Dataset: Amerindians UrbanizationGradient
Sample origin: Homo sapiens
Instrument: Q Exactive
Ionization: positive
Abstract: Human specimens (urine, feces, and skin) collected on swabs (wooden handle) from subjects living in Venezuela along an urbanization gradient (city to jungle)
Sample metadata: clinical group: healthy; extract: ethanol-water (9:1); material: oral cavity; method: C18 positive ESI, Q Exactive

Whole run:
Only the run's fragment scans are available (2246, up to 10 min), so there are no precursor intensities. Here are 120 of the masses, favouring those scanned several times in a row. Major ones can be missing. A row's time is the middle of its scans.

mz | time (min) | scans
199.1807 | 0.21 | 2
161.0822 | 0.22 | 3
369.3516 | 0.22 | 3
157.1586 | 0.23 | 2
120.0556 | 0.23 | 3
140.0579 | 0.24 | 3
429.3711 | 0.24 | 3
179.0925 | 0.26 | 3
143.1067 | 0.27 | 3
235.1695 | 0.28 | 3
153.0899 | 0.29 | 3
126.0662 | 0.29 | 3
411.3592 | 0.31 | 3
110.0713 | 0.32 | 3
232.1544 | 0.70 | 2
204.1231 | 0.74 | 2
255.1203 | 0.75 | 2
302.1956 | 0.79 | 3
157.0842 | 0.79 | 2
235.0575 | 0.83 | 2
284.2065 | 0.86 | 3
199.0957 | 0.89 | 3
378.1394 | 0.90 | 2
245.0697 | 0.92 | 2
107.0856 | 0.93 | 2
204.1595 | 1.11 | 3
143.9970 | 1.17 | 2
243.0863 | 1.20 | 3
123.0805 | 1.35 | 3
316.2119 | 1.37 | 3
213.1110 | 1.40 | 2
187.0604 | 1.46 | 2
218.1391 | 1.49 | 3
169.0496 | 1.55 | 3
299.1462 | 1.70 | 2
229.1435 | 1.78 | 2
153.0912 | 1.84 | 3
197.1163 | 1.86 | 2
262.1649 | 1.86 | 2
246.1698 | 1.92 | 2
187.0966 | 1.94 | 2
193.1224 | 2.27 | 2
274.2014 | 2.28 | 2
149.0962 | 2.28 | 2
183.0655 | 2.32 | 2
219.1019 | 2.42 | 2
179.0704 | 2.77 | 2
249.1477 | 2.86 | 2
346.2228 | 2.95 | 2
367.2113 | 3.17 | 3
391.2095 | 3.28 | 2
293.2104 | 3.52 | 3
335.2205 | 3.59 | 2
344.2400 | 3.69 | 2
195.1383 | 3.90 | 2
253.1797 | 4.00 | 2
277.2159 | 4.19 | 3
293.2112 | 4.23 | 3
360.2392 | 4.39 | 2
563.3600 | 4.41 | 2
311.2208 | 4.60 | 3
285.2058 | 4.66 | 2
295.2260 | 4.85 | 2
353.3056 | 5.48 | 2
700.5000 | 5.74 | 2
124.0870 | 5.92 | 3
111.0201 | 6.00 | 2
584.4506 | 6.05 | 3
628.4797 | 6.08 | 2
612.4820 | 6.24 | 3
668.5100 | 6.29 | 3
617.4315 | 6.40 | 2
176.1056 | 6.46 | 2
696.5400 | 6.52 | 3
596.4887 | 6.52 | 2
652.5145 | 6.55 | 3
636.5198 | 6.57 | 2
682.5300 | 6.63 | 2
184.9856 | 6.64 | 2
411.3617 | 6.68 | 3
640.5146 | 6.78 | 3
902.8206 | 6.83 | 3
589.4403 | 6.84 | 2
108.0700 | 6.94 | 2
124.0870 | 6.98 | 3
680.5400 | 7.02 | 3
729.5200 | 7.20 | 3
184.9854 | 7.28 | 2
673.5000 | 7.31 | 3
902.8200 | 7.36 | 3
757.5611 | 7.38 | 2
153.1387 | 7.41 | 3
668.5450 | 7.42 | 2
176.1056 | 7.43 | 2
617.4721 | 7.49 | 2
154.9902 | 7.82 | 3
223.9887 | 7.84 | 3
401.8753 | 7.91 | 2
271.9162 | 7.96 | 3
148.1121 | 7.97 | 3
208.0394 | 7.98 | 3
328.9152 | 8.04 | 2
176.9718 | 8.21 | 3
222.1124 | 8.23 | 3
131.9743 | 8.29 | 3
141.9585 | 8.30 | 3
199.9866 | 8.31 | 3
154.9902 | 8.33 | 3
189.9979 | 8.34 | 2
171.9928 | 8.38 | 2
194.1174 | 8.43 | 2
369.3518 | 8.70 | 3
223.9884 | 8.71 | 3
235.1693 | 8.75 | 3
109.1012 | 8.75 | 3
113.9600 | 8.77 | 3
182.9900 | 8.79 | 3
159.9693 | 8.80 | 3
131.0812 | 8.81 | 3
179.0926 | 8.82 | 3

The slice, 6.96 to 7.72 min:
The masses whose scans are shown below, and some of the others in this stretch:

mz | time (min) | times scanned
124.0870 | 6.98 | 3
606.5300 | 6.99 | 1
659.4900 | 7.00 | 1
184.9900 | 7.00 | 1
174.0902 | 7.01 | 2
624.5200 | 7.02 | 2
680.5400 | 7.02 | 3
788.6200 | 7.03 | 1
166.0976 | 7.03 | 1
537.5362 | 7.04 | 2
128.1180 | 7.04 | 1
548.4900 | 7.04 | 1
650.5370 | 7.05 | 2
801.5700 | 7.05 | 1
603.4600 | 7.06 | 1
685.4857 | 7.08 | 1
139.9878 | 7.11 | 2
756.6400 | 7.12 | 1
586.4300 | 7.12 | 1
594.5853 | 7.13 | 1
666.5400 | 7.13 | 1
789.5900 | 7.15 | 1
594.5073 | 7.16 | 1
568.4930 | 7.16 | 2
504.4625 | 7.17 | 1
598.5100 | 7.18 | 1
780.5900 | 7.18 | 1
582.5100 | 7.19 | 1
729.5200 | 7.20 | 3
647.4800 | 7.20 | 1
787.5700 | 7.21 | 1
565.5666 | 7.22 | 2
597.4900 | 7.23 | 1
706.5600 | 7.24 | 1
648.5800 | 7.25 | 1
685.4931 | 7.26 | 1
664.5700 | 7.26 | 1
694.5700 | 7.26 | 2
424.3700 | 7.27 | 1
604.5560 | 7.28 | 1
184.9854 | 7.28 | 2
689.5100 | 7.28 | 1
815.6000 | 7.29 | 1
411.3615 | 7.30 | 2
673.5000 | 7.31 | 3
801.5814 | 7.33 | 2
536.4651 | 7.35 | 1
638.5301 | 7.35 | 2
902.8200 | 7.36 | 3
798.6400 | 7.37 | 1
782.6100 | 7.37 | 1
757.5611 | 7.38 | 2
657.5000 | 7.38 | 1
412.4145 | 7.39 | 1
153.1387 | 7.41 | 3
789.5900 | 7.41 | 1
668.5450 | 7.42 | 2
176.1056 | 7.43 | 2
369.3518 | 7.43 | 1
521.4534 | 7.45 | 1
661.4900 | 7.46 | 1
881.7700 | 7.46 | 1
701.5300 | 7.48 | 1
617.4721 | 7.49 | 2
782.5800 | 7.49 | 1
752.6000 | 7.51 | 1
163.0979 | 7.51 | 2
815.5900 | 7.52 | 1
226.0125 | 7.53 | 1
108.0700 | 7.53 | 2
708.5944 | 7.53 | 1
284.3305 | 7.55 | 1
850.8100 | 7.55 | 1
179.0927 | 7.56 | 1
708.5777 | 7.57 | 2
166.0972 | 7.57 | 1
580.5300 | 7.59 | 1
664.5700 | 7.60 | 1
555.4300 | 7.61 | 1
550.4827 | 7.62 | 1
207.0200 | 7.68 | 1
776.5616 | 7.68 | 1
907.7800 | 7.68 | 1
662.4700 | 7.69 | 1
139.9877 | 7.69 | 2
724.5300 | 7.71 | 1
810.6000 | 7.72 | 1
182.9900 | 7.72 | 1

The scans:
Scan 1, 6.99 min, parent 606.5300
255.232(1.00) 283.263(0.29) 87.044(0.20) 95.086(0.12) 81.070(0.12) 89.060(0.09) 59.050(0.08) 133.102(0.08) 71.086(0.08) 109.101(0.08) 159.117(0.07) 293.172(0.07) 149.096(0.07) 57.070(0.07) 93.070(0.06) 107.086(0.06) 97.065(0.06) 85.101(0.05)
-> C34H72NO7+; most likely C34H68O7 as [M+NH4]+. No structure assigned.
Peaks:
283.263: C18H35O2+
255.232: C16H31O2+
159.117: C12H15+
149.096: C10H13O+
109.101: C8H13+
107.086: C8H11+
97.065: C6H9O+
95.086: C7H11+
93.070: C7H9+
87.044: C4H7O2+
85.101: C6H13+
81.070: C6H9+
71.086: C5H11+
59.050: C3H7O+
57.070: C4H9+
Chance of each structure for C34H68O7 [M+NH4]+:
CCCCCCCCCCCCCC(=O)OCCOCCOCCOCCOCCOCCCCCCCCCC (in silico) (9%)
CCCCCCCCCCCCCCCC(=O)OCCOCCOCCOCCOCCOCCCCCCCC (5%)
not listed (86%)

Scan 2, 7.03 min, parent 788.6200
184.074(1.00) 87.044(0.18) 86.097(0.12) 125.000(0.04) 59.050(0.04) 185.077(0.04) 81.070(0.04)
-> Level 3: PC 36:1 | C44H86NO8P | [M+H]+. Sum composition; the individual chains are not resolved.
Peaks:
184.074: C5H15NO4P+
125.000: C2H6O4P+
87.044: C4H7O2+
86.097: C5H12N+
59.050: C3H7O+

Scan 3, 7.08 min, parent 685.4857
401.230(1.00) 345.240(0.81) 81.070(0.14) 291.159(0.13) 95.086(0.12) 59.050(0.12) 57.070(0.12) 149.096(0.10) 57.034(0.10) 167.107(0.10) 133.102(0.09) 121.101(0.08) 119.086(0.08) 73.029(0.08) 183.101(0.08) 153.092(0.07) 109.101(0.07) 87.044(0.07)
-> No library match. Formula: undetermined. Fragments with one fitting formula: 149.096 C10H13O+, 119.086 C9H11+, 109.101 C8H13+, 95.086 C7H11+, 87.044 C4H7O2+, 81.070 C6H9+, 73.029 C3H5O2+, 59.050 C3H7O+, 57.070 C4H9+, 57.034 C3H5O+.

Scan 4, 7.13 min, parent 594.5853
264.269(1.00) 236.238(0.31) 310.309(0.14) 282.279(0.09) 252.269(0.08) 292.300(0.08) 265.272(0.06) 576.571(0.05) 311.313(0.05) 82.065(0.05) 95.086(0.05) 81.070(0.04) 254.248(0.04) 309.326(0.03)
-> [M+H]+ of Cer 38:1;O2, C38H75NO3 (rule-based lipid annotation).
Peaks:
576.571: C38H74NO2+ (H2O lost)
292.300: C20H38N+
282.279: C18H36NO+
264.269: C18H34N+
254.248: C16H32NO+
252.269: C17H34N+
236.238: C16H30N+
95.086: C7H11+
82.065: C5H8N+
81.070: C6H9+

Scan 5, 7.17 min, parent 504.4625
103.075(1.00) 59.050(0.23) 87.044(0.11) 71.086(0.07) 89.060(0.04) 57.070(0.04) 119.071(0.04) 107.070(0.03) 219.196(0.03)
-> Formula only (level 4): ion C29H62NO5+; adduct uncertain.
Peaks:
103.075: C5H11O2+
87.044: C4H7O2+
71.086: C5H11+
59.050: C3H7O+

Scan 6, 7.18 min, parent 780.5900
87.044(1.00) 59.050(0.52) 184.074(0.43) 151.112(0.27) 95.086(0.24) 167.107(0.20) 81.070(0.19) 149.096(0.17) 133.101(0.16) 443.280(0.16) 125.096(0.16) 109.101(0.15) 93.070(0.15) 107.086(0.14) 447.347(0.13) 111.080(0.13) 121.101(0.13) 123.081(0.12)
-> Best ion formula, uncertain: C45H83NO7P+. This ion alone may not settle the call.
Peaks:
447.347: C28H47O4+
443.280: C23H42NO5P+•
184.074: C5H15NO4P+
167.107: C10H15O2+
151.112: C10H15O+
149.096: C10H13O+
111.080: C7H11O+
109.101: C8H13+
107.086: C8H11+
95.086: C7H11+
93.070: C7H9+
87.044: C4H7O2+
81.070: C6H9+
59.050: C3H7O+

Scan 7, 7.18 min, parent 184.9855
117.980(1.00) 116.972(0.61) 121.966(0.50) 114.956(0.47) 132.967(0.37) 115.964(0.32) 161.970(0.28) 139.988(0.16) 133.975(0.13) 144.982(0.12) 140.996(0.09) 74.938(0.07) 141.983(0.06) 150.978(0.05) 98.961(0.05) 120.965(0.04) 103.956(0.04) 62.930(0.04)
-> Likely inorganic or metal-containing ion.

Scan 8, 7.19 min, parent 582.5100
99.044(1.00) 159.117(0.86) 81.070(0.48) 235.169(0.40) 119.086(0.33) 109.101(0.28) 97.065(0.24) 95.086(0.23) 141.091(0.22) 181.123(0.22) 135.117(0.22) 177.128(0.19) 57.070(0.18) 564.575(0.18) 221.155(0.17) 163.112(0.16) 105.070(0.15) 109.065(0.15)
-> Best ion formula, uncertain: C35H68NO5+. This ion alone may not settle the call.
Peaks:
235.169: C15H23O2+
181.123: C11H17O2+
177.128: C12H17O+
163.112: C11H15O+
159.117: C12H15+
141.091: C8H13O2+
135.117: C10H15+
119.086: C9H11+
109.101: C8H13+
109.065: C7H9O+
105.070: C8H9+
99.044: C5H7O2+
97.065: C6H9O+
95.086: C7H11+
81.070: C6H9+
57.070: C4H9+

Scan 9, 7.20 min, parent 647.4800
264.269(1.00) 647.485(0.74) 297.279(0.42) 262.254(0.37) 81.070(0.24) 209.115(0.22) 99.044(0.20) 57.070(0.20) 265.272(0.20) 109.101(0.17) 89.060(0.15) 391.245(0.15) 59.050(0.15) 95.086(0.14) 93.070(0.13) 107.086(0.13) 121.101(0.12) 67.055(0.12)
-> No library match. Formula: undetermined. Fragments with one fitting formula: 109.101 C8H13+, 107.086 C8H11+, 95.086 C7H11+, 93.070 C7H9+, 89.060 C4H9O2+, 81.070 C6H9+, 67.055 C5H7+, 59.050 C3H7O+, 57.070 C4H9+. Commonly read as 89.060 (polyethylene glycol unit), though other structures fit.

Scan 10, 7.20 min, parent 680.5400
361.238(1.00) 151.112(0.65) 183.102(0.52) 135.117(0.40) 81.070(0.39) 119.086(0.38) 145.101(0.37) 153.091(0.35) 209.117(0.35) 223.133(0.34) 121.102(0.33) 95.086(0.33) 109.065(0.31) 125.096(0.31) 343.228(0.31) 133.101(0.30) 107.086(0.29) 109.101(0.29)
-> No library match. Ranked ion formulas (unconfirmed): C35H74N3O9+, score 0.20. Fragments with one fitting formula: 151.112 C10H15O+, 145.101 C11H13+, 135.117 C10H15+, 119.086 C9H11+, 109.101 C8H13+, 109.065 C7H9O+, 107.086 C8H11+, 95.086 C7H11+, 81.070 C6H9+.

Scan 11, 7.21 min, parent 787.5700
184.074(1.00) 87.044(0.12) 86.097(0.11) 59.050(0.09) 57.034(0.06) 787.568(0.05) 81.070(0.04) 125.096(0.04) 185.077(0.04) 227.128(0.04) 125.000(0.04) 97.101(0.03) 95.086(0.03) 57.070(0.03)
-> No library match. Formula: undetermined. Fragments with one fitting formula: 87.044 C4H7O2+, 86.097 C5H12N+, 59.050 C3H7O+, 57.034 C3H5O+.

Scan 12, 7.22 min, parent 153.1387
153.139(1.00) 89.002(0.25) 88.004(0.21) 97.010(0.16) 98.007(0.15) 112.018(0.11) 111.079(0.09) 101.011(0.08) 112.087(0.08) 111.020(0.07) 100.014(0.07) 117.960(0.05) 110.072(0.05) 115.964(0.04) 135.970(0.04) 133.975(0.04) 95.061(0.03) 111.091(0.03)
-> Ion formula C9H17N2+; adduct and structure open. This ion alone may not settle the call.

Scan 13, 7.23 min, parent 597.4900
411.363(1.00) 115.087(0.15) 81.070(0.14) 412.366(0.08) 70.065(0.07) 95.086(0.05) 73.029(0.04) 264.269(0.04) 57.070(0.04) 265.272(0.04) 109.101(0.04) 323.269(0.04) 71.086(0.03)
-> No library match. Formula: undetermined. Fragments with one fitting formula: 115.087 C5H11N2O+, 95.086 C7H11+, 81.070 C6H9+, 70.065 C4H8N+.

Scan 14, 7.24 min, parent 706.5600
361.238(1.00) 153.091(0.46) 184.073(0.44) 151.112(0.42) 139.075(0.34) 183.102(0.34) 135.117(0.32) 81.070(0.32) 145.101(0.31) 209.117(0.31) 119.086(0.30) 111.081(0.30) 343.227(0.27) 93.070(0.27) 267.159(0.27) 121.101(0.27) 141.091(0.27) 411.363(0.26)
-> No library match. Formula: undetermined. Fragments with one fitting formula: 151.112 C10H15O+, 145.101 C11H13+, 141.091 C8H13O2+, 135.117 C10H15+, 119.086 C9H11+, 93.070 C7H9+, 81.070 C6H9+.

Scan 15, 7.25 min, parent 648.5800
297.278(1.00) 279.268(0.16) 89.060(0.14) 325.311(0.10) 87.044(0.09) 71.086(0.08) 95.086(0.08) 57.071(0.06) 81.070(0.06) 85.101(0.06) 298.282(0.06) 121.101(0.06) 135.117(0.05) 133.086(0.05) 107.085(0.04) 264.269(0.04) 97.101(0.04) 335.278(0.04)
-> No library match. Ranked ion formulas (unconfirmed): C37H78NO7+, score 0.09. Fragments with one fitting formula: 135.117 C10H15+, 95.086 C7H11+, 89.060 C4H9O2+, 87.044 C4H7O2+, 85.101 C6H13+, 81.070 C6H9+, 71.086 C5H11+, 57.071 C4H9+.

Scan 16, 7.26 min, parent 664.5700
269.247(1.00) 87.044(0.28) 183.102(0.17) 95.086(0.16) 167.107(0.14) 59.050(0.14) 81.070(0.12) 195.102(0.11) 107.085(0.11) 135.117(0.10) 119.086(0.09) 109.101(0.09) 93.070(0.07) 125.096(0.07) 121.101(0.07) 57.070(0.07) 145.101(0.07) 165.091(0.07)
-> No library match. Ranked ion formulas (unconfirmed): C44H74NO3+, score 0.31. Fragments with one fitting formula: 145.101 C11H13+, 135.117 C10H15+, 119.086 C9H11+, 109.101 C8H13+, 107.085 C8H11+, 95.086 C7H11+, 93.070 C7H9+, 87.044 C4H7O2+, 81.070 C6H9+, 59.050 C3H7O+, 57.070 C4H9+.

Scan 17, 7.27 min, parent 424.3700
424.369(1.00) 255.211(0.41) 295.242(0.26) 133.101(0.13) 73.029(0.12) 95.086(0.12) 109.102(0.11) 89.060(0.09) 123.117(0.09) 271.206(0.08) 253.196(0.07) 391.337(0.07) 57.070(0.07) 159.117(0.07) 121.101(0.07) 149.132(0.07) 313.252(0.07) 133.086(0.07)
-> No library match. Formula: undetermined. Fragments with one fitting formula: 159.117 C12H15+, 149.132 C11H17+, 123.117 C9H15+, 109.102 C8H13+, 95.086 C7H11+, 89.060 C4H9O2+, 73.029 C3H5O2+, 57.070 C4H9+. Commonly read as 89.060 (polyethylene glycol unit), though other structures fit.

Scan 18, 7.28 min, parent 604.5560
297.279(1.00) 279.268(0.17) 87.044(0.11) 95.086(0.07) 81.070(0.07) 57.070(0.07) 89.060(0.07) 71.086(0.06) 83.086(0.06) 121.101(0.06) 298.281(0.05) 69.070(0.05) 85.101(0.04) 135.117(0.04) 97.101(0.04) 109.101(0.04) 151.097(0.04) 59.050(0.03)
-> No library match. Formula: undetermined. Fragments with one fitting formula: 95.086 C7H11+, 89.060 C4H9O2+, 87.044 C4H7O2+, 83.086 C6H11+, 81.070 C6H9+, 71.086 C5H11+, 57.070 C4H9+.

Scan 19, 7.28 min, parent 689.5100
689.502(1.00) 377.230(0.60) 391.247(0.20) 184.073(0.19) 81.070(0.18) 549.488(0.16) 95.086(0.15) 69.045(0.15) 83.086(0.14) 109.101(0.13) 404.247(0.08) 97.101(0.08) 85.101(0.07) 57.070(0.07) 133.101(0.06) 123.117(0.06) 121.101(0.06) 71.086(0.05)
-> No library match. Formula: undetermined. Fragments with one fitting formula: 123.117 C9H15+, 109.101 C8H13+, 97.101 C7H13+, 95.086 C7H11+, 85.101 C6H13+, 83.086 C6H11+, 81.070 C6H9+, 71.086 C5H11+, 69.045 C3H5N2+, 57.070 C4H9+.

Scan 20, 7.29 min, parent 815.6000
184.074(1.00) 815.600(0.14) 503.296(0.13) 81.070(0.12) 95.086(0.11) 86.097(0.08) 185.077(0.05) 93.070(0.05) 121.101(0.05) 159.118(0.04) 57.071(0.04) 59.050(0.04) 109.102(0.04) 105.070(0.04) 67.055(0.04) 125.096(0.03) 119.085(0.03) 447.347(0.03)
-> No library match. Formula: undetermined. Fragments with one fitting formula: 95.086 C7H11+, 86.097 C5H12N+, 81.070 C6H9+.

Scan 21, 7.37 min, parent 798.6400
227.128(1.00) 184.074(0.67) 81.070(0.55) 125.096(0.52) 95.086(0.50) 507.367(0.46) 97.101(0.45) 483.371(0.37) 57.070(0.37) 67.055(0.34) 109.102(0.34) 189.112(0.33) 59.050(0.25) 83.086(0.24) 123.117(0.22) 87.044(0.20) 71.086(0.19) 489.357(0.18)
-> Lipid: PC O-38:3 (C46H88NO7P, [M+H]+). Sum composition; the individual chains are not resolved.
Peaks:
227.128: C12H19O4+
189.112: C9H17O4+
184.074: C5H15NO4P+
123.117: C9H15+
109.102: C8H13+
97.101: C7H13+
95.086: C7H11+
87.044: C4H7O2+
83.086: C6H11+
81.070: C6H9+
71.086: C5H11+
67.055: C5H7+
59.050: C3H7O+
57.070: C4H9+

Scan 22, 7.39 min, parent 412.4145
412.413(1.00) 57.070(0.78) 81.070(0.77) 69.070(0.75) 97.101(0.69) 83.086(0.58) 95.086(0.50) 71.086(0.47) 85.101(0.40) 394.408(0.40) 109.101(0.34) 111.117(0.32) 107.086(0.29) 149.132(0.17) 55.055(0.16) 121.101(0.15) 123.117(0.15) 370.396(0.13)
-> Best ion formula, uncertain: C26H54NO2+.
Peaks:
412.413: C26H54NO2+ precursor
149.132: C11H17+
123.117: C9H15+
111.117: C8H15+
109.101: C8H13+
107.086: C8H11+
97.101: C7H13+
95.086: C7H11+
85.101: C6H13+
83.086: C6H11+
81.070: C6H9+
71.086: C5H11+
69.070: C5H9+
57.070: C4H9+
55.055: C4H7+

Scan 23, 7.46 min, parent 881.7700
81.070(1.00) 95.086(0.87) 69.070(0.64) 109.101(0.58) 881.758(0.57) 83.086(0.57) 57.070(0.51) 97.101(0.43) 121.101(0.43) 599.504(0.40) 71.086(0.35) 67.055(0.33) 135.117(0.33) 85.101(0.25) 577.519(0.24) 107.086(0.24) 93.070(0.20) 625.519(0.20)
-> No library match. Formula: undetermined. Fragments with one fitting formula: 135.117 C10H15+, 109.101 C8H13+, 107.086 C8H11+, 97.101 C7H13+, 95.086 C7H11+, 93.070 C7H9+, 85.101 C6H13+, 83.086 C6H11+, 81.070 C6H9+, 71.086 C5H11+, 69.070 C5H9+, 67.055 C5H7+, 57.070 C4H9+.

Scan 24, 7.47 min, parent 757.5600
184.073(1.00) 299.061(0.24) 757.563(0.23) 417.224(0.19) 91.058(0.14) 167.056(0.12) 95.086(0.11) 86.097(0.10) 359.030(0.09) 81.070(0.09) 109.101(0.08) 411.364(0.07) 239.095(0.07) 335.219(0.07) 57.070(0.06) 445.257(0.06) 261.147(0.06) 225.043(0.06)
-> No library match. Formula: undetermined. Fragments with one fitting formula: 109.101 C8H13+, 95.086 C7H11+, 86.097 C5H12N+, 81.070 C6H9+, 57.070 C4H9+.

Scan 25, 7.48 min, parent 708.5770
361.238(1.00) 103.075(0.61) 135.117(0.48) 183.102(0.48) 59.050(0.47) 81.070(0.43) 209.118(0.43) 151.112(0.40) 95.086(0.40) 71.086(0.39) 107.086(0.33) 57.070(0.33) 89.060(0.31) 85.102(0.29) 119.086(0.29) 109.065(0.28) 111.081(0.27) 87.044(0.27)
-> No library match. Ranked ion formulas (unconfirmed): C42H78NO7+, score 0.86. The first would be C42H77NO7 as [M+H]+. Under C42H78NO7+: peaks explained: 361.238 C22H33O4+, 209.118 C12H17O3+, 183.102 C10H15O3+, 151.112 C10H15O+, 135.117 C10H15+, 119.086 C9H11+, 111.081 C7H11O+, 109.065 C7H9O+, 107.086 C8H11+, 103.075 C5H11O2+, 95.086 C7H11+, 87.044 C4H7O2+, 85.102 C6H13+, 81.070 C6H9+, 71.086 C5H11+, 59.050 C3H7O+, 57.070 C4H9+.

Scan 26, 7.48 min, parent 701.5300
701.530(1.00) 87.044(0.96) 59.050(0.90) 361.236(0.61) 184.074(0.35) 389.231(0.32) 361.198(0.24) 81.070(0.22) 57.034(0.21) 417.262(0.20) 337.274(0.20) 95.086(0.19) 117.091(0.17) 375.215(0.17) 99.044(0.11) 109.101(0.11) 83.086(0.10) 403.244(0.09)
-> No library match. Formula: undetermined. Fragments with one fitting formula: 109.101 C8H13+, 99.044 C5H7O2+, 95.086 C7H11+, 87.044 C4H7O2+, 83.086 C6H11+, 81.070 C6H9+, 59.050 C3H7O+, 57.034 C3H5O+.

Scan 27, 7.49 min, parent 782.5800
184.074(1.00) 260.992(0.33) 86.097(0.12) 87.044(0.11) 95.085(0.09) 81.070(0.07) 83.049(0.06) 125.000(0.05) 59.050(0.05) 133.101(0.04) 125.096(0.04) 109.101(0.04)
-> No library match. Formula: undetermined. Fragments with one fitting formula: 95.085 C7H11+, 87.044 C4H7O2+, 86.097 C5H12N+, 83.049 C5H7O+, 81.070 C6H9+.

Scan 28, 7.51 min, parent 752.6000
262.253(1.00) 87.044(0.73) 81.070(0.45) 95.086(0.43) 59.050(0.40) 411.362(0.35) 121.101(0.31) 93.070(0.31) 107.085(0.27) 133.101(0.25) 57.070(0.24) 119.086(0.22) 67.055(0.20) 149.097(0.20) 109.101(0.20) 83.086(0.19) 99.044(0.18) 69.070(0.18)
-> Best ion formula, uncertain: C44H82NO8+. This ion alone may not settle the call.
Peaks:
411.362: C29H47O+
262.253: C18H32N+
149.097: C10H13O+
119.086: C9H11+
109.101: C8H13+
107.085: C8H11+
99.044: C5H7O2+
95.086: C7H11+
93.070: C7H9+
87.044: C4H7O2+
83.086: C6H11+
81.070: C6H9+
69.070: C5H9+
67.055: C5H7+
59.050: C3H7O+
57.070: C4H9+

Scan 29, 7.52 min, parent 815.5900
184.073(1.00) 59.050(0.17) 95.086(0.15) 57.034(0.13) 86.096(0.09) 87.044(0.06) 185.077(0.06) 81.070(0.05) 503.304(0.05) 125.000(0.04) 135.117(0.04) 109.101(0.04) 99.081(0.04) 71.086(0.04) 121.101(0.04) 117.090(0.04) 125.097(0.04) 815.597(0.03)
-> Best ion formula, uncertain: C42H85N2NaO9P+. This ion alone may not settle the call.
Peaks:
815.597: C42H85N2NaO9P+ precursor
135.117: C10H15+
109.101: C8H13+
99.081: C6H11O+
95.086: C7H11+
87.044: C4H7O2+
86.096: C5H12N+
81.070: C6H9+
71.086: C5H11+
59.050: C3H7O+
57.034: C3H5O+

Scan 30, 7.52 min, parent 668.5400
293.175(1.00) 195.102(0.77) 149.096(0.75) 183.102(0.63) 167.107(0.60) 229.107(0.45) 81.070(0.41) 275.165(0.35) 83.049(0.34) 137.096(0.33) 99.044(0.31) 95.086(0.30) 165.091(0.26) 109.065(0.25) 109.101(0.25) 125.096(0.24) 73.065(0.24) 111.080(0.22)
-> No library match. Formula: undetermined. Fragments with one fitting formula: 109.101 C8H13+, 109.065 C7H9O+, 95.086 C7H11+, 83.049 C5H7O+, 81.070 C6H9+, 73.065 C4H9O+.

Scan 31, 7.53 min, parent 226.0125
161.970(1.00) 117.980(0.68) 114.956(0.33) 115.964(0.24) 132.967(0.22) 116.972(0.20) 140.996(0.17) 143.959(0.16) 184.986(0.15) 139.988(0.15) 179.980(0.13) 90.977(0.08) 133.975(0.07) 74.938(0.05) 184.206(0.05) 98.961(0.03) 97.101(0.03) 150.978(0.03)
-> Likely inorganic or metal-containing ion.

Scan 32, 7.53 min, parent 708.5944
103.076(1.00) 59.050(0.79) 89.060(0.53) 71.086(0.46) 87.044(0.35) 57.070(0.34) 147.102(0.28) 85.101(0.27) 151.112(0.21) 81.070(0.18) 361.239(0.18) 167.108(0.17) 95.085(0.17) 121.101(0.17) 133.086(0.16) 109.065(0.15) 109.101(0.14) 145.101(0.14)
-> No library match. Formula: undetermined. Fragments with one fitting formula: 167.108 C10H15O2+, 151.112 C10H15O+, 147.102 C7H15O3+, 145.101 C11H13+, 109.101 C8H13+, 109.065 C7H9O+, 103.076 C5H11O2+, 95.085 C7H11+, 89.060 C4H9O2+, 87.044 C4H7O2+, 85.101 C6H13+, 81.070 C6H9+, 71.086 C5H11+, 59.050 C3H7O+, 57.070 C4H9+. Commonly read as 89.060 (polyethylene glycol unit), though other structures fit.

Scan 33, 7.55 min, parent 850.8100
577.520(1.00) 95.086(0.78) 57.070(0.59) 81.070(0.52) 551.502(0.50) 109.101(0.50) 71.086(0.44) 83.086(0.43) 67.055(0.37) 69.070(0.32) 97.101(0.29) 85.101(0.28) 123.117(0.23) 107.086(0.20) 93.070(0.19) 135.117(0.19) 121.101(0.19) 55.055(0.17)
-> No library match. Formula: undetermined. Fragments with one fitting formula: 135.117 C10H15+, 123.117 C9H15+, 109.101 C8H13+, 107.086 C8H11+, 97.101 C7H13+, 95.086 C7H11+, 93.070 C7H9+, 85.101 C6H13+, 83.086 C6H11+, 81.070 C6H9+, 71.086 C5H11+, 69.070 C5H9+, 67.055 C5H7+, 57.070 C4H9+, 55.055 C4H7+.

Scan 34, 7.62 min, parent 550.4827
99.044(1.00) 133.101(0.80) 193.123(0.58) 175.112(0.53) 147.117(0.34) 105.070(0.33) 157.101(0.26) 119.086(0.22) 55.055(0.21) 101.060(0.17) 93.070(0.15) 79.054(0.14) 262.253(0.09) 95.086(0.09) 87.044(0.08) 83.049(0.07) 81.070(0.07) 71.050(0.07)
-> Precursor ion composition C34H64NO4+; no structure assigned.
Peaks:
262.253: C18H32N+
193.123: C12H17O2+
175.112: C12H15O+
157.101: C12H13+
147.117: C11H15+
119.086: C9H11+
105.070: C8H9+
101.060: C5H9O2+
99.044: C5H7O2+
95.086: C7H11+
93.070: C7H9+
87.044: C4H7O2+
83.049: C5H7O+
81.070: C6H9+
79.054: C6H7+
71.050: C4H7O+
55.055: C4H7+

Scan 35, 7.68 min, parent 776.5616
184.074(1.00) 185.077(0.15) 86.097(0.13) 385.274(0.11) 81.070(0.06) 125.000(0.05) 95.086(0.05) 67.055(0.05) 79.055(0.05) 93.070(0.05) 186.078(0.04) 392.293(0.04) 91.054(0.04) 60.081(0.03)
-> Best ion formula, uncertain: C45H79NO7P+.
Peaks:
385.274: C25H37O3+
184.074: C5H15NO4P+
125.000: C2H6O4P+
95.086: C7H11+
93.070: C7H9+
86.097: C5H12N+
81.070: C6H9+
79.055: C6H7+
67.055: C5H7+

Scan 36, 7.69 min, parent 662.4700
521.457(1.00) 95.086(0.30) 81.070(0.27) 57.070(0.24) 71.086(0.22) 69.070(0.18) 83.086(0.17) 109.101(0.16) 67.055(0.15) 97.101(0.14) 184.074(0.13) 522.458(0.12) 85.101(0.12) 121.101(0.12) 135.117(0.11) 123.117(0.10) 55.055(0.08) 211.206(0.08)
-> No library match. Formula: undetermined. Fragments with one fitting formula: 135.117 C10H15+, 123.117 C9H15+, 109.101 C8H13+, 97.101 C7H13+, 95.086 C7H11+, 85.101 C6H13+, 83.086 C6H11+, 81.070 C6H9+, 71.086 C5H11+, 69.070 C5H9+, 67.055 C5H7+, 57.070 C4H9+, 55.055 C4H7+.

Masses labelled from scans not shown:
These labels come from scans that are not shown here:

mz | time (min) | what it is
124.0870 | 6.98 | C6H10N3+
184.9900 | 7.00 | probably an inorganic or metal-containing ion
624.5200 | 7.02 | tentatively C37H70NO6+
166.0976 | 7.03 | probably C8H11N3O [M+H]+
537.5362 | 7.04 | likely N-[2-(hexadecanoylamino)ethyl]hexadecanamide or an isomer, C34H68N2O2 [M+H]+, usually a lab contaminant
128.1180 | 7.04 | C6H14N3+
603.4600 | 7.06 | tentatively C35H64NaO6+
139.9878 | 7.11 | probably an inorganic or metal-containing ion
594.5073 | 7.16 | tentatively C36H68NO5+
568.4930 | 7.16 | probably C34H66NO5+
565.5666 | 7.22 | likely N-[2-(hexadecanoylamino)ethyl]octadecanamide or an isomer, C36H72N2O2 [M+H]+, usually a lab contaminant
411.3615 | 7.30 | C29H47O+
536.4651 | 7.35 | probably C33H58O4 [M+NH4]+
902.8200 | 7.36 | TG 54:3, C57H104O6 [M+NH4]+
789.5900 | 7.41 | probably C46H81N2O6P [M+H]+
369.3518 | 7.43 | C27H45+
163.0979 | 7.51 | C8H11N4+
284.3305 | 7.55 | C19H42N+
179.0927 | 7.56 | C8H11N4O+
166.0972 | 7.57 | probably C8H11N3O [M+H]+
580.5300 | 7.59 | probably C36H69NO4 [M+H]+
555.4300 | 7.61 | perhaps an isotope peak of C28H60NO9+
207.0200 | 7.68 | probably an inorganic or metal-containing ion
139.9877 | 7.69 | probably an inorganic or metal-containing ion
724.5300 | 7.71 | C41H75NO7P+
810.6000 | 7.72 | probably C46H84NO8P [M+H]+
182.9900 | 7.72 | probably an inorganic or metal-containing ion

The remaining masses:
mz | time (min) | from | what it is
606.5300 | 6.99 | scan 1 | probably C34H68O7 [M+NH4]+
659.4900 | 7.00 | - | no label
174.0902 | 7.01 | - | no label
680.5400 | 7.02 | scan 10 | no label
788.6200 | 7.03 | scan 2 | PC 36:1, C44H86NO8P [M+H]+
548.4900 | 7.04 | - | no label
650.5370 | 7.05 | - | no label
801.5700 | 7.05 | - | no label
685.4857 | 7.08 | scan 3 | no label
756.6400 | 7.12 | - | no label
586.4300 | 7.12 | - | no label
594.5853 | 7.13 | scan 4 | Cer 38:1;O2, C38H75NO3 [M+H]+
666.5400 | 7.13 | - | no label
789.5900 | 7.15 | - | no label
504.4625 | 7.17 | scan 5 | C29H62NO5+
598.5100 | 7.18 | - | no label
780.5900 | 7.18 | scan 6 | tentatively C45H83NO7P+
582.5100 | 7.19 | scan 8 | tentatively C35H68NO5+
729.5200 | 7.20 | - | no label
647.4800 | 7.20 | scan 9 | no label
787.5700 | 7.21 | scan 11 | no label
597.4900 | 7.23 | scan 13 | no label
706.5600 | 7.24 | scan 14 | no label
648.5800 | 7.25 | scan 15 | no label
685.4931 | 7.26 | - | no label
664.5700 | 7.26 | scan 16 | no label
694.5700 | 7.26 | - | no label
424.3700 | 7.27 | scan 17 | no label
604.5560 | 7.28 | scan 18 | no label
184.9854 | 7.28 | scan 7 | probably an inorganic or metal-containing ion
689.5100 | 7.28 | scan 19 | no label
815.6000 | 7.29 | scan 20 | no label
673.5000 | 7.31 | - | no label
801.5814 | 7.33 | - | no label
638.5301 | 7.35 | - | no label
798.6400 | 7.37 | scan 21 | PC O-38:3, C46H88NO7P [M+H]+
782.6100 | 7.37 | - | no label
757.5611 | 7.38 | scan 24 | no label
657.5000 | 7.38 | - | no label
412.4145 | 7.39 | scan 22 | tentatively C26H54NO2+
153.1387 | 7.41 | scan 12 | probably C9H17N2+
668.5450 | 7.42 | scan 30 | no label
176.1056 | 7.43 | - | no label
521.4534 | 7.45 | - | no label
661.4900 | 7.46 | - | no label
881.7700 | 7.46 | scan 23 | no label
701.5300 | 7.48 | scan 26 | no label
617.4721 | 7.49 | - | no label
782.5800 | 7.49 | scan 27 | no label
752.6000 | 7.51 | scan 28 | tentatively C44H82NO8+
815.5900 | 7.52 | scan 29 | tentatively C42H85N2NaO9P+
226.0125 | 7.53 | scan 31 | probably an inorganic or metal-containing ion
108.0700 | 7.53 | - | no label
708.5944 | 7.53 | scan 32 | no label
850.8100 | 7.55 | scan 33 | no label
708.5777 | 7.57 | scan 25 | no label
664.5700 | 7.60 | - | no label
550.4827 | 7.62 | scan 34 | C34H64NO4+
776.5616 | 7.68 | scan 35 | tentatively C45H79NO7P+
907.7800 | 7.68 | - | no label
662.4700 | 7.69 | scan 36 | no label